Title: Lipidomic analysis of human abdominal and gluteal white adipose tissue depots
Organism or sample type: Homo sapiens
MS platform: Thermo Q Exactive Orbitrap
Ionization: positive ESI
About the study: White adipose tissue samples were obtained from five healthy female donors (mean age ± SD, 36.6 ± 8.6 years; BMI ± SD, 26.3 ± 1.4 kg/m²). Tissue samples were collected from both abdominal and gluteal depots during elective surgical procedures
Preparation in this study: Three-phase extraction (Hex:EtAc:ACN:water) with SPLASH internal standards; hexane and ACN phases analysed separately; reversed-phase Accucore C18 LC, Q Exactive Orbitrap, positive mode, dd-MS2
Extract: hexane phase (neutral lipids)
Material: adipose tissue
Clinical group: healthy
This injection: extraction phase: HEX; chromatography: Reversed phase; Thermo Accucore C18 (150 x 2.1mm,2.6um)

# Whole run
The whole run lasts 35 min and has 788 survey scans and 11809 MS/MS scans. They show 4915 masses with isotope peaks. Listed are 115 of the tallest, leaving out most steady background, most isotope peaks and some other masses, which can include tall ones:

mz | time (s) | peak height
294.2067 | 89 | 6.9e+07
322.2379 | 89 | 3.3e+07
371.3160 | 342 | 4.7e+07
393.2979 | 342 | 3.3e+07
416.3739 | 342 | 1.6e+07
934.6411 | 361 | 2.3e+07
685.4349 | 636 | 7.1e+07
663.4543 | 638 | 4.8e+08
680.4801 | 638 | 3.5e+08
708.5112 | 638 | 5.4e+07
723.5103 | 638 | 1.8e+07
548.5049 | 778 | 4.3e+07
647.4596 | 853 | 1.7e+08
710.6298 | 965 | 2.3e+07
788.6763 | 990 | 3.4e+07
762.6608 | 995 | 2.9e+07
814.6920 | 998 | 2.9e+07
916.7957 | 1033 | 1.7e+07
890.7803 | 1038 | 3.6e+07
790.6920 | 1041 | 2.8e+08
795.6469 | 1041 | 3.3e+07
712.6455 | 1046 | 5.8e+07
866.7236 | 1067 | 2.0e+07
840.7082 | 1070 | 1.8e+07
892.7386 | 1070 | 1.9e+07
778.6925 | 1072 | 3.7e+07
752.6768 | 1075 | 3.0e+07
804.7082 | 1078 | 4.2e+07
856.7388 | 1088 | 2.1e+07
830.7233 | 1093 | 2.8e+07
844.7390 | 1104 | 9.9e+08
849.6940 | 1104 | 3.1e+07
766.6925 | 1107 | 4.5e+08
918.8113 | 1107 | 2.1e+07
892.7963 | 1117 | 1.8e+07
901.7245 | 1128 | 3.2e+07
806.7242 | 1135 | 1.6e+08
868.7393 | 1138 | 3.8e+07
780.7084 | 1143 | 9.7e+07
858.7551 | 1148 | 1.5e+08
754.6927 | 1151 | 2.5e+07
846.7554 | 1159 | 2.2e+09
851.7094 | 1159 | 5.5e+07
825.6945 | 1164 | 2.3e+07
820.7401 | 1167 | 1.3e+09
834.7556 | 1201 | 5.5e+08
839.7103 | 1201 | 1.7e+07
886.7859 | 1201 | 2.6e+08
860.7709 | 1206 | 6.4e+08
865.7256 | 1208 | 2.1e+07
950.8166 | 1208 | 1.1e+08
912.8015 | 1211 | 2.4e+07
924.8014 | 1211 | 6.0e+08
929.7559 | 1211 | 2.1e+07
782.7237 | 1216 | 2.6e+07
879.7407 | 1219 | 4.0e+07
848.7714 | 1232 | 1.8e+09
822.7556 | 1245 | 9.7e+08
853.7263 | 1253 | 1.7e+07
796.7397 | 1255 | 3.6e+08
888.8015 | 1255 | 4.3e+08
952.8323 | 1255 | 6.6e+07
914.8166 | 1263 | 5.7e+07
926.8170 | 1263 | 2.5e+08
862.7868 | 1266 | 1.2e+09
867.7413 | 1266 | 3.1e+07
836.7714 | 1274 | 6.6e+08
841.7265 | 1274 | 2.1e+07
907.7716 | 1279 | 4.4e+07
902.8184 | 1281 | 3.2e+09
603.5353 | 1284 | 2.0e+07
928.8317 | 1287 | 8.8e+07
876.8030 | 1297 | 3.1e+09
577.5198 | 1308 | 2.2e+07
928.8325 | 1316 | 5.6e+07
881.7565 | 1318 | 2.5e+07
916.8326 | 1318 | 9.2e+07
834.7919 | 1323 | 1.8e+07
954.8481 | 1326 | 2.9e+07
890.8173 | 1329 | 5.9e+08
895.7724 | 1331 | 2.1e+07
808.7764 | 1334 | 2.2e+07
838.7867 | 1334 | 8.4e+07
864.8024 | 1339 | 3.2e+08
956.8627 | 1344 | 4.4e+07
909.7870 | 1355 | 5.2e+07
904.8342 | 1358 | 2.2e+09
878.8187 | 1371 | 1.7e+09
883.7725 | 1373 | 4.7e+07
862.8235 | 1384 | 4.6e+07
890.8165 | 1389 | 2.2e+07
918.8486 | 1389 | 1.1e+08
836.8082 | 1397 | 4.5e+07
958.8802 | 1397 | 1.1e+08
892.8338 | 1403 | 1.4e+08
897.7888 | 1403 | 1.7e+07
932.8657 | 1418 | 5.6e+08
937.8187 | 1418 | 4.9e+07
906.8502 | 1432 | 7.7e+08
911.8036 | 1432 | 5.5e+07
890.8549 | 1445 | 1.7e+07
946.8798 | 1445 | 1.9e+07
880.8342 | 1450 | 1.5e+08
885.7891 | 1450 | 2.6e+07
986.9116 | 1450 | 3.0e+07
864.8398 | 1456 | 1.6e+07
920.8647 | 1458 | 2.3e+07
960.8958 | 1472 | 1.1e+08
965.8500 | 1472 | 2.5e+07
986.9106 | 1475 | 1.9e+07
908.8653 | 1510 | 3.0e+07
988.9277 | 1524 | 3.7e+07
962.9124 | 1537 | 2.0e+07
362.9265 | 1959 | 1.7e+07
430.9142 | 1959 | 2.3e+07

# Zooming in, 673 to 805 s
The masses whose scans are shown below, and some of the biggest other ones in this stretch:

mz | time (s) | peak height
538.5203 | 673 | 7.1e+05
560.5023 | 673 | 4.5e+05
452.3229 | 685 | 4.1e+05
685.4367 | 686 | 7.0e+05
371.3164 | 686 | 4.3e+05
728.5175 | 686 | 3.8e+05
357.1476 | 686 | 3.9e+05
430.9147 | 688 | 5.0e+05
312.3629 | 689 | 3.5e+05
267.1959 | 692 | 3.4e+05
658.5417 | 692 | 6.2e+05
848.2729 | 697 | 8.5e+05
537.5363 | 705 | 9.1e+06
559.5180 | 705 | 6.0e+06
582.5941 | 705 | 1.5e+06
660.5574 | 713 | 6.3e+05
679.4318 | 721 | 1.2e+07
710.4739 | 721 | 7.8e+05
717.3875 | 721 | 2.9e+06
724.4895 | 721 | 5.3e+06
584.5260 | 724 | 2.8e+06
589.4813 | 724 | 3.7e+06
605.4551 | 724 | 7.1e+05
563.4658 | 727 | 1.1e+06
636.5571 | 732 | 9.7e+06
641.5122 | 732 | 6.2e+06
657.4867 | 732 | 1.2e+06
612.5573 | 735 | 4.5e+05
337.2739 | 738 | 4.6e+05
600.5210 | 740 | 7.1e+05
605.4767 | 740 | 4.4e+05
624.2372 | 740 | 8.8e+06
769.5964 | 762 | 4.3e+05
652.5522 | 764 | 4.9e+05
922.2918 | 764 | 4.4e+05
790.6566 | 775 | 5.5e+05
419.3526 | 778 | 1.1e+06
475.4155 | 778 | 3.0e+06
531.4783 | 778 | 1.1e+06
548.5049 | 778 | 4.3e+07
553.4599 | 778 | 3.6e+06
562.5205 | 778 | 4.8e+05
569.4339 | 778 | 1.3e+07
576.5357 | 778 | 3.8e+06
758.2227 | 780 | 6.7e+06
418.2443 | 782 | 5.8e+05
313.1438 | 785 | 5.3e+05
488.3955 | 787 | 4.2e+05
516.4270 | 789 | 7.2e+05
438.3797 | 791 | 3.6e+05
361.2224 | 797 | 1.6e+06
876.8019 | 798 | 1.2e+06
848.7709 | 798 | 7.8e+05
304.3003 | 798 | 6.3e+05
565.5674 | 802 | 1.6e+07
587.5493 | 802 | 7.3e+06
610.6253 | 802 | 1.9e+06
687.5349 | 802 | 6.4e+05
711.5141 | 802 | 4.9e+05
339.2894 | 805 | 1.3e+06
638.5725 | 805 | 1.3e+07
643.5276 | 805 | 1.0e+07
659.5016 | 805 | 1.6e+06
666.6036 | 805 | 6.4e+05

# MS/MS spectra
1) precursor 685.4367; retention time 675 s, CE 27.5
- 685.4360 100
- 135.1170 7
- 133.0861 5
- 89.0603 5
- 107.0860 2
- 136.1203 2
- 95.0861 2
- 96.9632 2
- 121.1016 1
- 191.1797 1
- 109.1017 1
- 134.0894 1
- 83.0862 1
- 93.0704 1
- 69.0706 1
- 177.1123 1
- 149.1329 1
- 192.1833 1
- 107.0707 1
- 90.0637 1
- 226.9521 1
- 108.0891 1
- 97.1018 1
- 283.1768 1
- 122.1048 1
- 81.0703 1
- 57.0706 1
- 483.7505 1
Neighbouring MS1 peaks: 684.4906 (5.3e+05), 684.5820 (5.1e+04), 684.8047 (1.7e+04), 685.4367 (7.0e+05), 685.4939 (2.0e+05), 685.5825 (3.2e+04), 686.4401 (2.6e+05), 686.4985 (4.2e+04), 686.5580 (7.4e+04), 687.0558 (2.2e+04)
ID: Likely Tris(2,4-di-tert-butylphenyl)phosphate, CC(C)(C)c1ccc(OP(=O)(Oc2ccc(C(C)(C)C)cc2C(C)(C)C)Oc2ccc(C(C)(C)C)cc2C(C)(C)C)c(C(C)(C)C)c1 (C42H63O4P, [M+Na]+). This ion alone may not settle the call.
Peak assignments:
  685.4360 C42H63NaO4P+ precursor
  191.1797 C14H23+ (*c1ccc(C(C)(C)C)cc1C(C)(C)C)
  109.1017 C8H13+
  107.0860 C8H11+
  97.1018 C7H13+
  95.0861 C7H11+
  93.0704 C7H9+
  83.0862 C6H11+
  81.0703 C6H9+
  69.0706 C5H9+
  57.0706 C4H9+ (*C(C)(C)C)

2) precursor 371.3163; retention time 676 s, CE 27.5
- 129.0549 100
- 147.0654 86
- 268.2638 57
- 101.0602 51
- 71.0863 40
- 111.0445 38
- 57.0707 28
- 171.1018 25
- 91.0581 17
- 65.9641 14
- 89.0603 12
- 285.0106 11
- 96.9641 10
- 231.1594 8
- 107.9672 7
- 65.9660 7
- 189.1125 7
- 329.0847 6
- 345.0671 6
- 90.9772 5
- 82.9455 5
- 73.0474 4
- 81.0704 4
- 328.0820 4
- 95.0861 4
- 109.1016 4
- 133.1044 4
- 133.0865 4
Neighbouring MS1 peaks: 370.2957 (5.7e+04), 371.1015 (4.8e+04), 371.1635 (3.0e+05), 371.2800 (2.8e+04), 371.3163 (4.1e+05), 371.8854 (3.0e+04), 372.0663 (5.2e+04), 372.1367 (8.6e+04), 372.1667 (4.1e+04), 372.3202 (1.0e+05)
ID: Tentatively Di(2-ethylhexyl) adipate, CCCCC(CC)COC(=O)CCCCC(=O)OCC(CC)CCCC (C22H42O4, [M+H]+). Class: Fatty Acyls. The spectrum may be mixed.
Peak assignments:
  231.1594 C12H23O4+
  189.1125 C9H17O4+
  171.1018 C9H15O3+
  147.0654 C6H11O4+
  129.0549 C6H9O3+
  111.0445 C6H7O2+
  101.0602 C5H9O2+
  81.0704 C6H9+
  71.0863 C5H11+
  57.0707 C4H9+
Candidates for C22H42O4 [M+H]+, with the chance of each:
  Di(2-ethylhexyl) adipate, CCCCC(CC)COC(=O)CCCCC(=O)OCC(CC)CCCC: 0.67
  Dioctyl adipate, CCCCCCCCOC(=O)CCCCC(=O)OCCCCCCCC: 0.08
  not listed: 0.25

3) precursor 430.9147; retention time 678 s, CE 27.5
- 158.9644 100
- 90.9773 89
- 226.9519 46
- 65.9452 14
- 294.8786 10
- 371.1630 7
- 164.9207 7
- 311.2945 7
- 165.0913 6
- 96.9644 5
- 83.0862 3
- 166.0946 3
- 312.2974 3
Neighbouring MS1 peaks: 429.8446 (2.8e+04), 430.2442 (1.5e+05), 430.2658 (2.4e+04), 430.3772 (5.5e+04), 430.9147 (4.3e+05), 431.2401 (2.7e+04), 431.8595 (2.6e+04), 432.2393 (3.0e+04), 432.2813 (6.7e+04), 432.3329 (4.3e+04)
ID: Likely salt cluster ion.

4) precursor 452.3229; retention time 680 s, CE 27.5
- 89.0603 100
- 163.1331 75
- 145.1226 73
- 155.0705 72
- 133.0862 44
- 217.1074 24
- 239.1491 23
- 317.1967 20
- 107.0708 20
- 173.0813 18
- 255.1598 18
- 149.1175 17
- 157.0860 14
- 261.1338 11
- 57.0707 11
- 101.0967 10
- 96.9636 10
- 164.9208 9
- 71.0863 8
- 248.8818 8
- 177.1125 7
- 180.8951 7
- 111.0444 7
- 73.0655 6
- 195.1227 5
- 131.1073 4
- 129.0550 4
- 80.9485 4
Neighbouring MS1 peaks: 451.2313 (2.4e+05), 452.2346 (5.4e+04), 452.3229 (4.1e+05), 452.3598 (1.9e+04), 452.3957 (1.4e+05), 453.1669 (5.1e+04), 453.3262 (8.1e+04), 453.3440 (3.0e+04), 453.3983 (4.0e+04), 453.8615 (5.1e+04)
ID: Likely Bis[2-(2-butoxyethoxy)ethyl] hexandioate, CCCCOCCOCCOC(=O)CCCCC(=O)OCCOCCOCCCC (C22H42O8, [M+NH4]+).
Peak assignments:
  239.1491 C10H23O6+
  217.1074 C10H17O5+
  195.1227 C8H19O5+
  177.1125 C8H17O4+
  173.0813 C8H13O4+
  163.1331 C8H19O3+ (*OCCOCCOCCCC)
  157.0860 C8H13O3+
  155.0705 C8H11O3+
  145.1226 C8H17O2+ (*CCOCCOCCCC)
  133.0862 C6H13O3+
  131.1073 C7H15O2+ (*COCCOCCCC)
  129.0550 C6H9O3+
  111.0444 C6H7O2+
  107.0708 C4H11O3+
  101.0967 C6H13O+ (*CCOCCCC)
  89.0603 C4H9O2+
  73.0655 C4H9O+ (*OCCCC)
  71.0863 C5H11+
  57.0707 C4H9+ (*CCCC)
Candidates for C22H42O8 [M+NH4]+, with the chance of each:
  Bis[2-(2-butoxyethoxy)ethyl] hexandioate, CCCCOCCOCCOC(=O)CCCCC(=O)OCCOCCOCCCC: 0.72
  not listed: 0.28

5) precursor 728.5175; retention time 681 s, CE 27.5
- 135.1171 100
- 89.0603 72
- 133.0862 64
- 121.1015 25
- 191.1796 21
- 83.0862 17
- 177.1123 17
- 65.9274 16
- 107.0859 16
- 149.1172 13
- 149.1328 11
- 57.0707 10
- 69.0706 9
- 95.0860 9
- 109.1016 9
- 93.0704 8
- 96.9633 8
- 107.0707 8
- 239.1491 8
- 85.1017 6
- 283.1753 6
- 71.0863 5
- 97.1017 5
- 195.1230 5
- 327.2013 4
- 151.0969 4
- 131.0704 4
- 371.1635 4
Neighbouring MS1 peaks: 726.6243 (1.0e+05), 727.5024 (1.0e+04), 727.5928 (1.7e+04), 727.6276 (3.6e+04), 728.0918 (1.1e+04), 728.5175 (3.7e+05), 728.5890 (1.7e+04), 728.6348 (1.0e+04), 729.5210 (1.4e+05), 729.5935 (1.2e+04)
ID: Tentative composition C36H74NO13+. The call may need more than this one scan.
Peak assignments:
  239.1491 C10H23O6+
  195.1230 C8H19O5+
  191.1796 C14H23+
  177.1123 C8H17O4+
  133.0862 C6H13O3+
  109.1016 C8H13+
  107.0859 C8H11+
  107.0707 C4H11O3+
  97.1017 C7H13+
  95.0860 C7H11+
  93.0704 C7H9+
  89.0603 C4H9O2+
  85.1017 C6H13+
  83.0862 C6H11+
  71.0863 C5H11+
  69.0706 C5H9+
  57.0707 C4H9+
Candidates for C36H70O13 [M+NH4]+, with the chance of each:
  CCCCCCCCCC(=O)OCCOCCOCCOCCOCCOCCOCCOCCOCCOCCOC(=O)CCCCC: 0.12
  CCCCC(CC)C(=O)OCCOCCOCCOCCOCCOCCOCCOCCOCCOCCOC(=O)C(CC)CCCC: 0.08
  CCCCCCCC(=O)OCCOCCOCCOCCOCCOCCOCCOCCOCCOCCOC(=O)C(CC)CCCC: 0.04
  not listed: 0.76

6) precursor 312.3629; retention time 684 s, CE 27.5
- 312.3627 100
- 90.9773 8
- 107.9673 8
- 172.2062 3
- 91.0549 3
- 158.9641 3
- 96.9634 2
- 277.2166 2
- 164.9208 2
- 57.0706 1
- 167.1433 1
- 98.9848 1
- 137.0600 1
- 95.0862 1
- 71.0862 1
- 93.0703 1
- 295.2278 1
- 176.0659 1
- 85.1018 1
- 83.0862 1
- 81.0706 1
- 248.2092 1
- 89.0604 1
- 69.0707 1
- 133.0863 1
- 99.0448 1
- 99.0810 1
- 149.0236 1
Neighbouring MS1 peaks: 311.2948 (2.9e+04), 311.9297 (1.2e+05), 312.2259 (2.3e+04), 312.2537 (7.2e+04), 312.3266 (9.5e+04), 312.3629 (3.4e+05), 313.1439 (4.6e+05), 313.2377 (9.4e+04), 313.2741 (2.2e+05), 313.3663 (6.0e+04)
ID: Fragments with one fitting formula: 172.2062 C11H26N+, 99.0810 C6H11O+, 99.0448 C5H7O2+, 95.0862 C7H11+, 93.0703 C7H9+, 91.0549 C7H7+, 89.0604 C4H9O2+, 85.1018 C6H13+, 83.0862 C6H11+, 81.0706 C6H9+, 71.0862 C5H11+, 69.0707 C5H9+, 57.0706 C4H9+. Commonly read as 91.0549 (benzyl or tropylium), though other structures fit. The spectrum may be mixed.

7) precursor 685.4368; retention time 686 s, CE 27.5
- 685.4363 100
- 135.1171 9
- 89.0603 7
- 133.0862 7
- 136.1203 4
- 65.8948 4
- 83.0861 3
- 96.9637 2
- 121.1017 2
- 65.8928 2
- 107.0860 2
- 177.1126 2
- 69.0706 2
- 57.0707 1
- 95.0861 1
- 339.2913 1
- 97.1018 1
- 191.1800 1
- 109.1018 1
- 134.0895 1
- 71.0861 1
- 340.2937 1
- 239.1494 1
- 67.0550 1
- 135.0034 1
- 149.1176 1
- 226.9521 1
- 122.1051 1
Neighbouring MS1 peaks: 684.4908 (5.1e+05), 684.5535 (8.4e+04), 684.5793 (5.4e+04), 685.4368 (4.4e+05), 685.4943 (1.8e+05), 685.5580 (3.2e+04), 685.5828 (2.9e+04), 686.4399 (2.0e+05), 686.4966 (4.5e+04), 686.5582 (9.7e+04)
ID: Fragments with one fitting formula: 133.0862 C6H13O3+, 109.1018 C8H13+, 107.0860 C8H11+, 97.1018 C7H13+, 95.0861 C7H11+, 89.0603 C4H9O2+, 83.0861 C6H11+, 71.0861 C5H11+, 69.0706 C5H9+, 67.0550 C5H7+. Commonly read as 133.0862 (polyethylene glycol unit), 89.0603 (polyethylene glycol unit), though other structures fit.

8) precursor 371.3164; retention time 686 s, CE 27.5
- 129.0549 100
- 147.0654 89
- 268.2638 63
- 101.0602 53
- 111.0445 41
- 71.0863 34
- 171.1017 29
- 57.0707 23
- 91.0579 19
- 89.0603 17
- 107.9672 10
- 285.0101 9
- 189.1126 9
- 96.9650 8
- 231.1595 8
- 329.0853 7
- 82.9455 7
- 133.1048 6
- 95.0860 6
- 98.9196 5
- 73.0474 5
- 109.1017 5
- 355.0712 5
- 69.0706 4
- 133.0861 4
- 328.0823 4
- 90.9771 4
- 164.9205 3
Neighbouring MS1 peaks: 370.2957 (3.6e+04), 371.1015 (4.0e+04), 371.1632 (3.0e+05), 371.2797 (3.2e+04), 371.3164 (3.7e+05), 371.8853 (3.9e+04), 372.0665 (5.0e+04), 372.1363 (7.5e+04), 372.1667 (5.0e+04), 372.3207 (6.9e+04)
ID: Tentatively Di(2-ethylhexyl) adipate, CCCCC(CC)COC(=O)CCCCC(=O)OCC(CC)CCCC (C22H42O4, [M+H]+). Class: Fatty Acyls. The spectrum may be mixed.
Peak assignments:
  231.1595 C12H23O4+
  189.1126 C9H17O4+
  171.1017 C9H15O3+
  147.0654 C6H11O4+
  129.0549 C6H9O3+
  111.0445 C6H7O2+
  109.1017 C8H13+
  101.0602 C5H9O2+
  95.0860 C7H11+
  71.0863 C5H11+
  69.0706 C5H9+
  57.0707 C4H9+
Candidates for C22H42O4 [M+H]+, with the chance of each:
  Di(2-ethylhexyl) adipate, CCCCC(CC)COC(=O)CCCCC(=O)OCC(CC)CCCC: 0.67
  Dioctyl adipate, CCCCCCCCOC(=O)CCCCC(=O)OCCCCCCCC: 0.08
  not listed: 0.25

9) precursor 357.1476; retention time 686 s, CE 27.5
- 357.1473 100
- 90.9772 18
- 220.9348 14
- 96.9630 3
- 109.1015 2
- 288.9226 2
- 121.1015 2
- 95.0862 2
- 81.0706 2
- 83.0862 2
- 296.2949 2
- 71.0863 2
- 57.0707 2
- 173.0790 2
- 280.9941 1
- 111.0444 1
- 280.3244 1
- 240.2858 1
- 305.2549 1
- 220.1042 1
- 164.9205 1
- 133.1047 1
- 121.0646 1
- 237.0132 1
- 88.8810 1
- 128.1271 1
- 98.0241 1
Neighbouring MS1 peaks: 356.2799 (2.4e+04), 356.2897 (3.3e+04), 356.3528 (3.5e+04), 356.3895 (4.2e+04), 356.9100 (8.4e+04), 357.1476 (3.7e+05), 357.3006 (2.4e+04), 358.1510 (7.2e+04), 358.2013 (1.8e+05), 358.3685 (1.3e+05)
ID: Fragments with one fitting formula: 111.0444 C6H7O2+, 109.1015 C8H13+, 98.0241 C4H4NO2+, 95.0862 C7H11+, 83.0862 C6H11+, 81.0706 C6H9+, 71.0863 C5H11+.

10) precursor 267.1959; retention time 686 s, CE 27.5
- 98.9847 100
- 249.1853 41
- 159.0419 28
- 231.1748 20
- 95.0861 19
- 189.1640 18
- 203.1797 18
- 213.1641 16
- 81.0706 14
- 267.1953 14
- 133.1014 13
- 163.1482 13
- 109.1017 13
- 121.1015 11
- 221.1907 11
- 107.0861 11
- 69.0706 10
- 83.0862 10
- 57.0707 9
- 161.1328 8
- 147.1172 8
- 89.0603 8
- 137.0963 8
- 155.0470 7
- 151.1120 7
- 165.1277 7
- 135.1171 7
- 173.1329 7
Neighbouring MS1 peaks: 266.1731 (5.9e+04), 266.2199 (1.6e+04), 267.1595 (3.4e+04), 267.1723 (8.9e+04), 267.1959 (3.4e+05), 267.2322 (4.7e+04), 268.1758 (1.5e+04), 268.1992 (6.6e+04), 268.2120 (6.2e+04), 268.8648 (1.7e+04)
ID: The ion is C16H27O3+.
Peak assignments:
  267.1953 C16H27O3+ precursor
  249.1853 C16H25O2+
  231.1748 C16H23O+
  221.1907 C15H25O+
  213.1641 C16H21+
  203.1797 C15H23+
  189.1640 C14H21+
  173.1329 C13H17+
  165.1277 C11H17O+
  163.1482 C12H19+
  161.1328 C12H17+
  151.1120 C10H15O+
  147.1172 C11H15+
  137.0963 C9H13O+
  133.1014 C10H13+
  109.1017 C8H13+
  107.0861 C8H11+
  95.0861 C7H11+
  83.0862 C6H11+
  81.0706 C6H9+
  69.0706 C5H9+
  57.0707 C4H9+

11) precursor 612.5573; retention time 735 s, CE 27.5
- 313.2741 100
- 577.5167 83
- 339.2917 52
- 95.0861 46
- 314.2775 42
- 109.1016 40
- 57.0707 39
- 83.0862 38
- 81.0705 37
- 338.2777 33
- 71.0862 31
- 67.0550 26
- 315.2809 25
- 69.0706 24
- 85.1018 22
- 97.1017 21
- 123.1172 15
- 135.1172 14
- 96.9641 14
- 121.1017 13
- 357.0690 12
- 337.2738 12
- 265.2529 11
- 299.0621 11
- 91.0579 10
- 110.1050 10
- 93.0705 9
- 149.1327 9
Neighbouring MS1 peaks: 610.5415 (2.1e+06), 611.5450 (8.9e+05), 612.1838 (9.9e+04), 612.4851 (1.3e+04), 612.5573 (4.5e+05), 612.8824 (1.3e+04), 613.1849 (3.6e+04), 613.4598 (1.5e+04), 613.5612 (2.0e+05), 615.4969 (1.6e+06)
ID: Likely formula C37H70O5 ([M+NH4]+, ion C37H74NO5+). Class: Glycerolipids.
Peak assignments:
  339.2917 C21H39O3+
  313.2741 C19H37O3+
  265.2529 C18H33O+
  109.1016 C8H13+
  97.1017 C7H13+
  95.0861 C7H11+
  93.0705 C7H9+
  85.1018 C6H13+
  83.0862 C6H11+
  81.0705 C6H9+
  71.0862 C5H11+
  69.0706 C5H9+
  67.0550 C5H7+
  57.0707 C4H9+

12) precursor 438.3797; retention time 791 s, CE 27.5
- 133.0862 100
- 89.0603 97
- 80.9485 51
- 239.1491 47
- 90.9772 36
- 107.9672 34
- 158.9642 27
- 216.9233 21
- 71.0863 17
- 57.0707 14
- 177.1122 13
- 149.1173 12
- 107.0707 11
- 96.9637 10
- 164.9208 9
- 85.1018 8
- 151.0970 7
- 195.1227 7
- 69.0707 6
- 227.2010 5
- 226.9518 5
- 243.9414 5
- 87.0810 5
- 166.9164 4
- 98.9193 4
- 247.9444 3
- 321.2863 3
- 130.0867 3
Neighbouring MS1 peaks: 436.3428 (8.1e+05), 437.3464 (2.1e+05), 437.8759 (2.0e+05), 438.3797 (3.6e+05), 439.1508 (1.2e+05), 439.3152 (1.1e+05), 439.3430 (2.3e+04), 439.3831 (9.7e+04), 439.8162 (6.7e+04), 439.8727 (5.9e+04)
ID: Likely formula C23H48O6 ([M+NH4]+, ion C23H52NO6+). Class: Organooxygen compounds.
Peak assignments:
  239.1491 C10H23O6+
  227.2010 C14H27O2+
  195.1227 C8H19O5+
  151.0970 C6H15O4+
  107.0707 C4H11O3+
  87.0810 C5H11O+
  85.1018 C6H13+
  71.0863 C5H11+
  69.0707 C5H9+
  57.0707 C4H9+

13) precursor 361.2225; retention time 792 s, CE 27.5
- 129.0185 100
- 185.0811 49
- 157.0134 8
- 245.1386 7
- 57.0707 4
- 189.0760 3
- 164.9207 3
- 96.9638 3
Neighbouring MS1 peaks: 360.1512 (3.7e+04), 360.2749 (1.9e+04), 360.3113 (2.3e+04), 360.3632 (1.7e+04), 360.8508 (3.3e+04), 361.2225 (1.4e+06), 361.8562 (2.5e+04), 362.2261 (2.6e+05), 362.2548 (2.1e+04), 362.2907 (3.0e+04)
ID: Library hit: Tributyl citrate; C18H32O7; [M+H]+; CCCCOC(=O)CC(O)(CC(=O)OCCCC)C(=O)OCCCC.
Peak assignments:
  185.0811 C9H13O4+
  157.0134 C6H5O5+
  129.0185 C5H5O4+
  57.0707 C4H9+ (*CCCC)

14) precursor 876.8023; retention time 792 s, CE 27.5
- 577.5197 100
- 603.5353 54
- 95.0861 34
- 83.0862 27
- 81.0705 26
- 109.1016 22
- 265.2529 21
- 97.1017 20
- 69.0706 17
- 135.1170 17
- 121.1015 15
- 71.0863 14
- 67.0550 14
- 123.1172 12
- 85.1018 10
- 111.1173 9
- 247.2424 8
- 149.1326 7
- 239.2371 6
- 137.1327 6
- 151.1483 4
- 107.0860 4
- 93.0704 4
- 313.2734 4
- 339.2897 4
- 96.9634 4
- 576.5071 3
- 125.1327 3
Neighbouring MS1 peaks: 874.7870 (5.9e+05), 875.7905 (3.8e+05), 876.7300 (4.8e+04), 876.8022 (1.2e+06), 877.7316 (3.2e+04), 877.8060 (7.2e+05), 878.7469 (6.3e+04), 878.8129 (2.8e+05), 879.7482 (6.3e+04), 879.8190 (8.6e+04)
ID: triacylglycerol; TG 52:2; C55H102O6; [M+NH4]+. Only the total of carbons and double bonds is known.
Peak assignments:
  603.5353 C39H71O4+
  577.5197 C37H69O4+
  265.2529 C18H33O+
  247.2424 C18H31+
  239.2371 C16H31O+
  151.1483 C11H19+
  137.1327 C10H17+
  111.1173 C8H15+
  109.1016 C8H13+
  107.0860 C8H11+
  97.1017 C7H13+
  95.0861 C7H11+
  93.0704 C7H9+
  85.1018 C6H13+
  83.0862 C6H11+
  81.0705 C6H9+
  71.0863 C5H11+
  69.0706 C5H9+
  67.0550 C5H7+

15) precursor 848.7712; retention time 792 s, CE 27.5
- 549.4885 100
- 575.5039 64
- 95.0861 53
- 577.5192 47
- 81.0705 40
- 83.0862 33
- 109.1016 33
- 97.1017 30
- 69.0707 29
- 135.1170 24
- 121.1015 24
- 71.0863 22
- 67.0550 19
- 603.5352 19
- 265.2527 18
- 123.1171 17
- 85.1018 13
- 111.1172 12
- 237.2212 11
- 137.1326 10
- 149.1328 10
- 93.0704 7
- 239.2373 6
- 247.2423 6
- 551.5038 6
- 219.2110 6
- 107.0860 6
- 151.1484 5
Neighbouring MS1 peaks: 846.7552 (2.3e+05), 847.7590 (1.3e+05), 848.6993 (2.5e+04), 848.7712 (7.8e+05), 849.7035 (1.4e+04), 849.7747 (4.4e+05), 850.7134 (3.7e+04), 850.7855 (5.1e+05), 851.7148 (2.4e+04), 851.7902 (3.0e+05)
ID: Lipid: TG 50:2 (C53H98O6, [M+NH4]+).
Peak assignments:
  603.5352 C39H71O4+
  575.5039 C37H67O4+
  551.5038 C35H67O4+
  549.4885 C35H65O4+
  265.2527 C18H33O+
  247.2423 C18H31+
  239.2373 C16H31O+
  219.2110 C16H27+
  151.1484 C11H19+
  137.1326 C10H17+
  111.1172 C8H15+
  109.1016 C8H13+
  107.0860 C8H11+
  97.1017 C7H13+
  95.0861 C7H11+
  93.0704 C7H9+
  85.1018 C6H13+
  83.0862 C6H11+
  81.0705 C6H9+
  71.0863 C5H11+
  69.0707 C5H9+
  67.0550 C5H7+

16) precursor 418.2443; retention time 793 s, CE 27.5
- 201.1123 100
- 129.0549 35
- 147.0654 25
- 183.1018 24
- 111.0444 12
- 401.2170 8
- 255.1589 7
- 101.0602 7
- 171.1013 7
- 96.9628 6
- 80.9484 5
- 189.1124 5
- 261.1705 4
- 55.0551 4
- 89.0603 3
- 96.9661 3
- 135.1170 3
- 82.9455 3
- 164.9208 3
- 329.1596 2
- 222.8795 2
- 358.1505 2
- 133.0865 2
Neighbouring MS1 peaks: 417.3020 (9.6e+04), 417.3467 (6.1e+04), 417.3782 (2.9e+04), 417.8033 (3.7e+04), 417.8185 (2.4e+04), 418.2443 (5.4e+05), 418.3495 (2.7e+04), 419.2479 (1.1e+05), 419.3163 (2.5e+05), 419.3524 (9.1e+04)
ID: The ion is C20H36NO8+.
Peak assignments:
  261.1705 C13H25O5+
  201.1123 C10H17O4+
  189.1124 C9H17O4+
  183.1018 C10H15O3+
  171.1013 C9H15O3+
  147.0654 C6H11O4+
  129.0549 C6H9O3+
  111.0444 C6H7O2+
  101.0602 C5H9O2+

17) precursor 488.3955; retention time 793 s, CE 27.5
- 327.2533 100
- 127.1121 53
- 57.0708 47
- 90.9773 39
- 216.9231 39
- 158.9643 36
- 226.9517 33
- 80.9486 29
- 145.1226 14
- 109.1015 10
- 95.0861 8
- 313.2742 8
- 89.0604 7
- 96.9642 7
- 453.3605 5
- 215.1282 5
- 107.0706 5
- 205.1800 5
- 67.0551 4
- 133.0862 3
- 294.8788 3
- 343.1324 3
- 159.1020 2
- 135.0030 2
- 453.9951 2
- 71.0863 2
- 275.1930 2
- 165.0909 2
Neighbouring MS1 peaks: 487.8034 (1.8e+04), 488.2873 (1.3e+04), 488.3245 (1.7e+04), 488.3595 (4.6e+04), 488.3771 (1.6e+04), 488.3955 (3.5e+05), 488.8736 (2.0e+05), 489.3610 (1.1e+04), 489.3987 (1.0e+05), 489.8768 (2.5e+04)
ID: Tentative composition C27H54NO6+.
Peak assignments:
  453.3605 C27H49O5+
  327.2533 C19H35O4+
  313.2742 C19H37O3+
  215.1282 C11H19O4+
  205.1800 C11H25O3+
  145.1226 C8H17O2+
  127.1121 C8H15O+
  109.1015 C8H13+
  107.0706 C4H11O3+
  95.0861 C7H11+
  67.0551 C5H7+
  57.0708 C4H9+

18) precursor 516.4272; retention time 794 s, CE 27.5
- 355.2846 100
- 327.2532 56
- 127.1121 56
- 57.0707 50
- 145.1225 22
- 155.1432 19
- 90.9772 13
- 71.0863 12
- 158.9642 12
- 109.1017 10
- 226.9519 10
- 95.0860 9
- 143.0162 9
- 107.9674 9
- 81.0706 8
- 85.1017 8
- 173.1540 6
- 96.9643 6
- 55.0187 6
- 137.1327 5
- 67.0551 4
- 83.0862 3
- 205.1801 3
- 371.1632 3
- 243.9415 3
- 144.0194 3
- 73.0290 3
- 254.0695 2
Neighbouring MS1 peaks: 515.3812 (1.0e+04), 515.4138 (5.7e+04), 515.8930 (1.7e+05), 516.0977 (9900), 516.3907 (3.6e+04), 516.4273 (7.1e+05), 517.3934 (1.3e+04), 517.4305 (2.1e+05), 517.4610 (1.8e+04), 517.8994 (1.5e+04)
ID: Likely formula C29H54O6 ([M+NH4]+, ion C29H58NO6+).
Peak assignments:
  355.2846 C21H39O4+
  327.2532 C19H35O4+
  173.1540 C10H21O2+
  155.1432 C10H19O+
  145.1225 C8H17O2+
  137.1327 C10H17+
  127.1121 C8H15O+
  109.1017 C8H13+
  95.0860 C7H11+
  85.1017 C6H13+
  81.0706 C6H9+
  71.0863 C5H11+
  67.0551 C5H7+
  57.0707 C4H9+
  55.0187 C3H3O+

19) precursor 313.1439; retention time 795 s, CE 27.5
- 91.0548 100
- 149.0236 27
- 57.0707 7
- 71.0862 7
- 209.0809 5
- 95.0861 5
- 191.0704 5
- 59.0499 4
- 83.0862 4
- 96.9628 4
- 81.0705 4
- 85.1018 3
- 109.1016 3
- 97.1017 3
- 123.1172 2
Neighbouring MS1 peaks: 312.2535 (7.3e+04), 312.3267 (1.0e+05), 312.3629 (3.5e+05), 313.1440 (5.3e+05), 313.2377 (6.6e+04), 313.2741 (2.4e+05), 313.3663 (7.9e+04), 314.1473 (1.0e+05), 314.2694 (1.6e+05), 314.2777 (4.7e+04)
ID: [M+H]+ of C19H20O4: Benzyl butyl phthalate, CCCCOC(=O)c1ccccc1C(=O)OCc1ccccc1, or an isomer much like it.
Peak assignments:
  209.0809 C11H13O4+
  191.0704 C11H11O3+
  149.0236 C8H5O3+
  95.0861 C7H11+
  91.0548 C7H7+
  71.0862 C5H11+
  59.0499 C3H7O+
  57.0707 C4H9+

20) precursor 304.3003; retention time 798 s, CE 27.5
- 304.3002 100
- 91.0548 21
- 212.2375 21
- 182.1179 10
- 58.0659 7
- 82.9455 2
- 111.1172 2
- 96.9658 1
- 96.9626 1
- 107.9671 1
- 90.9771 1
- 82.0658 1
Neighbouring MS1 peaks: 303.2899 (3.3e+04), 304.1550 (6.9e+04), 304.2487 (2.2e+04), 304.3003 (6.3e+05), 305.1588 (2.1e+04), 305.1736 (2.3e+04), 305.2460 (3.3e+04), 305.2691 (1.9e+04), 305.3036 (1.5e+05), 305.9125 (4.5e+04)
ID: [M]+ of C21H38N: Benzododecinium, CCCCCCCCCCCC[N+](C)(C)Cc1ccccc1, or an isomer much like it. Class: Benzene and substituted derivatives.
Peak assignments:
  304.3002 C21H38N+ precursor
  212.2375 C14H30N+
  111.1172 C8H15+
  91.0548 C7H7+
  58.0659 C3H8N+

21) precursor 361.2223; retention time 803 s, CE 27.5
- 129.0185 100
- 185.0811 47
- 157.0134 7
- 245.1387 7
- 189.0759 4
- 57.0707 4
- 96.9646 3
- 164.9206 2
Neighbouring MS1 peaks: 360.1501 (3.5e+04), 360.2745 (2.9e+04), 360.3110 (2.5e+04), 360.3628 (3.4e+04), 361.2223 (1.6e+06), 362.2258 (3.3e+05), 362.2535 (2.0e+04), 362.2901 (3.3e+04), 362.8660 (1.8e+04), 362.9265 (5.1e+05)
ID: Level 2: Tributyl citrate | C18H32O7 | [M+H]+ | CCCCOC(=O)CC(O)(CC(=O)OCCCC)C(=O)OCCCC. Compound class: Carboxylic acids and derivatives.
Peak assignments:
  185.0811 C9H13O4+
  157.0134 C6H5O5+
  129.0185 C5H5O4+
  57.0707 C4H9+ (*CCCC)

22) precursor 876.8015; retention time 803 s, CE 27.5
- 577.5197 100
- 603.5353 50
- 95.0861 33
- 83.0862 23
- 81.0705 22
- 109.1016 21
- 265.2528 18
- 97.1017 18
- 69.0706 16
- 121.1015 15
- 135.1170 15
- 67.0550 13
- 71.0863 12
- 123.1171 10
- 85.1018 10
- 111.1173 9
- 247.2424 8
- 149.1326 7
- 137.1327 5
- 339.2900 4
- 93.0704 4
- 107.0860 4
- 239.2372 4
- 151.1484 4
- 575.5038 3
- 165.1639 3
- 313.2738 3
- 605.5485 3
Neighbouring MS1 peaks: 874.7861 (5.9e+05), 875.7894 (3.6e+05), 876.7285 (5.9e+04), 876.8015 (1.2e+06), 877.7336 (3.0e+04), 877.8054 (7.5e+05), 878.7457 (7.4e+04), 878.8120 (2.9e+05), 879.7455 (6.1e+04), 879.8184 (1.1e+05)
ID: Level 3: TG 52:2 | C55H102O6 | [M+NH4]+.
Peak assignments:
  603.5353 C39H71O4+
  577.5197 C37H69O4+
  339.2900 C21H39O3+
  265.2528 C18H33O+
  247.2424 C18H31+
  239.2372 C16H31O+
  137.1327 C10H17+
  111.1173 C8H15+
  109.1016 C8H13+
  107.0860 C8H11+
  97.1017 C7H13+
  95.0861 C7H11+
  93.0704 C7H9+
  85.1018 C6H13+
  83.0862 C6H11+
  81.0705 C6H9+
  71.0863 C5H11+
  69.0706 C5H9+
  67.0550 C5H7+

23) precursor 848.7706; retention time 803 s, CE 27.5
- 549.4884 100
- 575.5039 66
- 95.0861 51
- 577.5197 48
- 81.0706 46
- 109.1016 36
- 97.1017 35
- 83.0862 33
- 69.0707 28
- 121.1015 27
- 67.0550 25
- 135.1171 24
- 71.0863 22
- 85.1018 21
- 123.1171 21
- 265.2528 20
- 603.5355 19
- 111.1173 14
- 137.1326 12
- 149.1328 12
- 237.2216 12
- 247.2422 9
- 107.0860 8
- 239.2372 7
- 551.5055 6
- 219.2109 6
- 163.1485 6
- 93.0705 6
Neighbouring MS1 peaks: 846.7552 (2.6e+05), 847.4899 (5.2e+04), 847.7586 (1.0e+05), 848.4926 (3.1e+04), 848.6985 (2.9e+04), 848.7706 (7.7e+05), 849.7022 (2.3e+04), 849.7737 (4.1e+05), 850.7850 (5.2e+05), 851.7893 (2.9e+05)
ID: Lipid: TG 50:2 (C53H98O6, [M+NH4]+). Sum composition; the individual chains are not resolved.
Peak assignments:
  603.5355 C39H71O4+
  577.5197 C37H69O4+
  575.5039 C37H67O4+
  551.5055 C35H67O4+
  549.4884 C35H65O4+
  265.2528 C18H33O+
  247.2422 C18H31+
  239.2372 C16H31O+
  237.2216 C16H29O+
  219.2109 C16H27+
  163.1485 C12H19+
  137.1326 C10H17+
  111.1173 C8H15+
  109.1016 C8H13+
  107.0860 C8H11+
  97.1017 C7H13+
  95.0861 C7H11+
  93.0705 C7H9+
  85.1018 C6H13+
  83.0862 C6H11+
  81.0706 C6H9+
  71.0863 C5H11+
  69.0707 C5H9+
  67.0550 C5H7+

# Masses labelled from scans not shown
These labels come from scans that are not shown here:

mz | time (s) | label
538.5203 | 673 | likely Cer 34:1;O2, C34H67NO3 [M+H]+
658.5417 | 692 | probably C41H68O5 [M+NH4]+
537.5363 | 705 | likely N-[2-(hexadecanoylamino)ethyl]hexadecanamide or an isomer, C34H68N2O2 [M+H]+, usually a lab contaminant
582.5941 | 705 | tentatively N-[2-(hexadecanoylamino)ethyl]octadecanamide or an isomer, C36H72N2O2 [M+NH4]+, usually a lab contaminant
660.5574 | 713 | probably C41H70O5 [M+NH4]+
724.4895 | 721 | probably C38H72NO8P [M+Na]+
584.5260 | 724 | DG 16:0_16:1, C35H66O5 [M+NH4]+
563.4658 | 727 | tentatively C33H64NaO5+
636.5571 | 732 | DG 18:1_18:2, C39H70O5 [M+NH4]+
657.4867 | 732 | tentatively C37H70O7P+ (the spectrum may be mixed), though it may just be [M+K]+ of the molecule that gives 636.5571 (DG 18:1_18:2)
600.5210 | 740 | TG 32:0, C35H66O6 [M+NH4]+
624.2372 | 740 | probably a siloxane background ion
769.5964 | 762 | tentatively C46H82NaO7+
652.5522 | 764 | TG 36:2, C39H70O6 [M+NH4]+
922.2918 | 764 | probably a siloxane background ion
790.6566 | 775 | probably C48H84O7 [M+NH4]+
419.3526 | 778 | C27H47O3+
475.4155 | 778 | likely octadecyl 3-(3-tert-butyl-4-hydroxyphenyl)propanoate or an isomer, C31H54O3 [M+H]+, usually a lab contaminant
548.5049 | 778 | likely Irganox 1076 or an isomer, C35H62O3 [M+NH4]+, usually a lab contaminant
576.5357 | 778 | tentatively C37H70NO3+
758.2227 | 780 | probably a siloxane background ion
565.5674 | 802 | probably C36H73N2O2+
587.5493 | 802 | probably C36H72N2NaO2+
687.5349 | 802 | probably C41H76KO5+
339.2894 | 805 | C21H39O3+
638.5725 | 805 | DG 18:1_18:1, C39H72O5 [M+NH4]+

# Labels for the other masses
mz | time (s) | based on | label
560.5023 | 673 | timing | probably [M+Na]+ of the molecule that gives 538.5203 (likely Cer 34:1;O2)
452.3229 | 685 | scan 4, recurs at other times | likely Bis[2-(2-butoxyethoxy)ethyl] hexandioate, C22H42O8 [M+NH4]+, usually a lab contaminant (perhaps background, or a peak's tail)
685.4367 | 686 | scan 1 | likely Tris(2,4-di-tert-butylphenyl)phosphate, C42H63O4P [M+Na]+, usually a lab contaminant
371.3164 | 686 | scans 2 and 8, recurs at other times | tentatively Di(2-ethylhexyl) adipate, C22H42O4 [M+H]+ (the spectrum may be mixed), usually a lab contaminant (perhaps background, or a peak's tail)
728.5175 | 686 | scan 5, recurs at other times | tentatively C36H74NO13+ (perhaps background, or a peak's tail)
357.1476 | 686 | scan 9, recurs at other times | unlabelled (perhaps background, or a peak's tail)
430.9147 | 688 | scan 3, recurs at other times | probably a salt cluster ion (perhaps background, or a peak's tail)
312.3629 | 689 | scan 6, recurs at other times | unlabelled (perhaps background, or a peak's tail)
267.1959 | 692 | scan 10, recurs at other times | C16H27O3+ (perhaps background, or a peak's tail)
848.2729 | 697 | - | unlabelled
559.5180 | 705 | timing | probably [M+Na]+ of the molecule that gives 537.5363 (likely N-[2-(hexadecanoylamino)ethyl]hexadecanamide or an isomer), usually a lab contaminant
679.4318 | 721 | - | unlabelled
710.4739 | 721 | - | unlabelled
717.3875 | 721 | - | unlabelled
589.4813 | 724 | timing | probably [M+Na]+ of the molecule that gives 584.5260 (DG 16:0_16:1)
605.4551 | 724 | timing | probably [M+K]+ of the molecule that gives 584.5260 (DG 16:0_16:1)
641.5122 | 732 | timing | probably [M+Na]+ of the molecule that gives 636.5571 (DG 18:1_18:2)
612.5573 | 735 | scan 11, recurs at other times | probably C37H70O5 [M+NH4]+ (perhaps background, or a peak's tail)
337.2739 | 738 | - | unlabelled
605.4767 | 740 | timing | probably [M+Na]+ of the molecule that gives 600.5210 (TG 32:0)
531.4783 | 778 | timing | probably [M+H]+ of the molecule that gives 548.5049 (likely Irganox 1076 or an isomer), usually a lab contaminant
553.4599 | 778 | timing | probably [M+Na]+ of the molecule that gives 548.5049 (likely Irganox 1076 or an isomer), usually a lab contaminant
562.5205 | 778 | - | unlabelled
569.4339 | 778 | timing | probably [M+K]+ of the molecule that gives 548.5049 (likely Irganox 1076 or an isomer), usually a lab contaminant
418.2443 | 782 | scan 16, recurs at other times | C20H36NO8+ (perhaps background, or a peak's tail)
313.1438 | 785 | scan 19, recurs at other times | Benzyl butyl phthalate or an isomer, C19H20O4 [M+H]+, usually a lab contaminant (perhaps background, or a peak's tail)
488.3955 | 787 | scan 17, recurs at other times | tentatively C27H54NO6+ (perhaps background, or a peak's tail)
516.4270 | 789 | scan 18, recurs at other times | probably C29H54O6 [M+NH4]+ (perhaps background, or a peak's tail)
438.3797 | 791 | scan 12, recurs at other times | probably C23H48O6 [M+NH4]+ (perhaps background, or a peak's tail)
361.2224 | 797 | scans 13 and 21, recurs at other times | putatively Tributyl citrate, C18H32O7 [M+H]+, usually a lab contaminant (perhaps background, or a peak's tail)
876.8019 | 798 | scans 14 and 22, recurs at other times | TG 52:2, C55H102O6 [M+NH4]+ (perhaps background, or a peak's tail)
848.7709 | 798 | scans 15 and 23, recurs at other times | TG 50:2, C53H98O6 [M+NH4]+ (perhaps background, or a peak's tail)
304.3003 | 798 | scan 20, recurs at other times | Benzododecinium or an isomer, C21H38N [M]+, usually a lab contaminant (perhaps background, or a peak's tail)
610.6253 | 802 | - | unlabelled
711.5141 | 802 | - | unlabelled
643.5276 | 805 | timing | probably [M+Na]+ of the molecule that gives 638.5725 (DG 18:1_18:1)
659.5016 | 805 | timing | probably [M+K]+ of the molecule that gives 638.5725 (DG 18:1_18:1)
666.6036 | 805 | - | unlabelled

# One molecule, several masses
- At 673 s, 2 masses probably come from one molecule, likely Cer 34:1;O2 (C34H67NO3): 538.5203 [M+H]+ and 560.5023 [M+Na]+.
- At 705 s, 2 masses probably come from one molecule, likely N-[2-(hexadecanoylamino)ethyl]hexadecanamide or an isomer (C34H68N2O2), usually a lab contaminant: 537.5363 [M+H]+ and 559.5180 [M+Na]+.
- At 724 s, 3 masses probably come from one molecule, DG 16:0_16:1 (C35H66O5): 584.5260 [M+NH4]+, 589.4813 [M+Na]+ and 605.4551 [M+K]+.
- At 732 s, 2 masses probably come from one molecule, DG 18:1_18:2 (C39H70O5): 636.5571 [M+NH4]+ and 641.5122 [M+Na]+.
- At 740 s, 2 masses probably come from one molecule, TG 32:0 (C35H66O6): 600.5210 [M+NH4]+ and 605.4767 [M+Na]+.
- At 778 s, 4 masses probably come from one molecule, likely Irganox 1076 or an isomer (C35H62O3), usually a lab contaminant: 548.5049 [M+NH4]+, 531.4783 [M+H]+, 553.4599 [M+Na]+ and 569.4339 [M+K]+.
- At 805 s, 3 masses probably come from one molecule, DG 18:1_18:1 (C39H72O5): 638.5725 [M+NH4]+, 643.5276 [M+Na]+ and 659.5016 [M+K]+.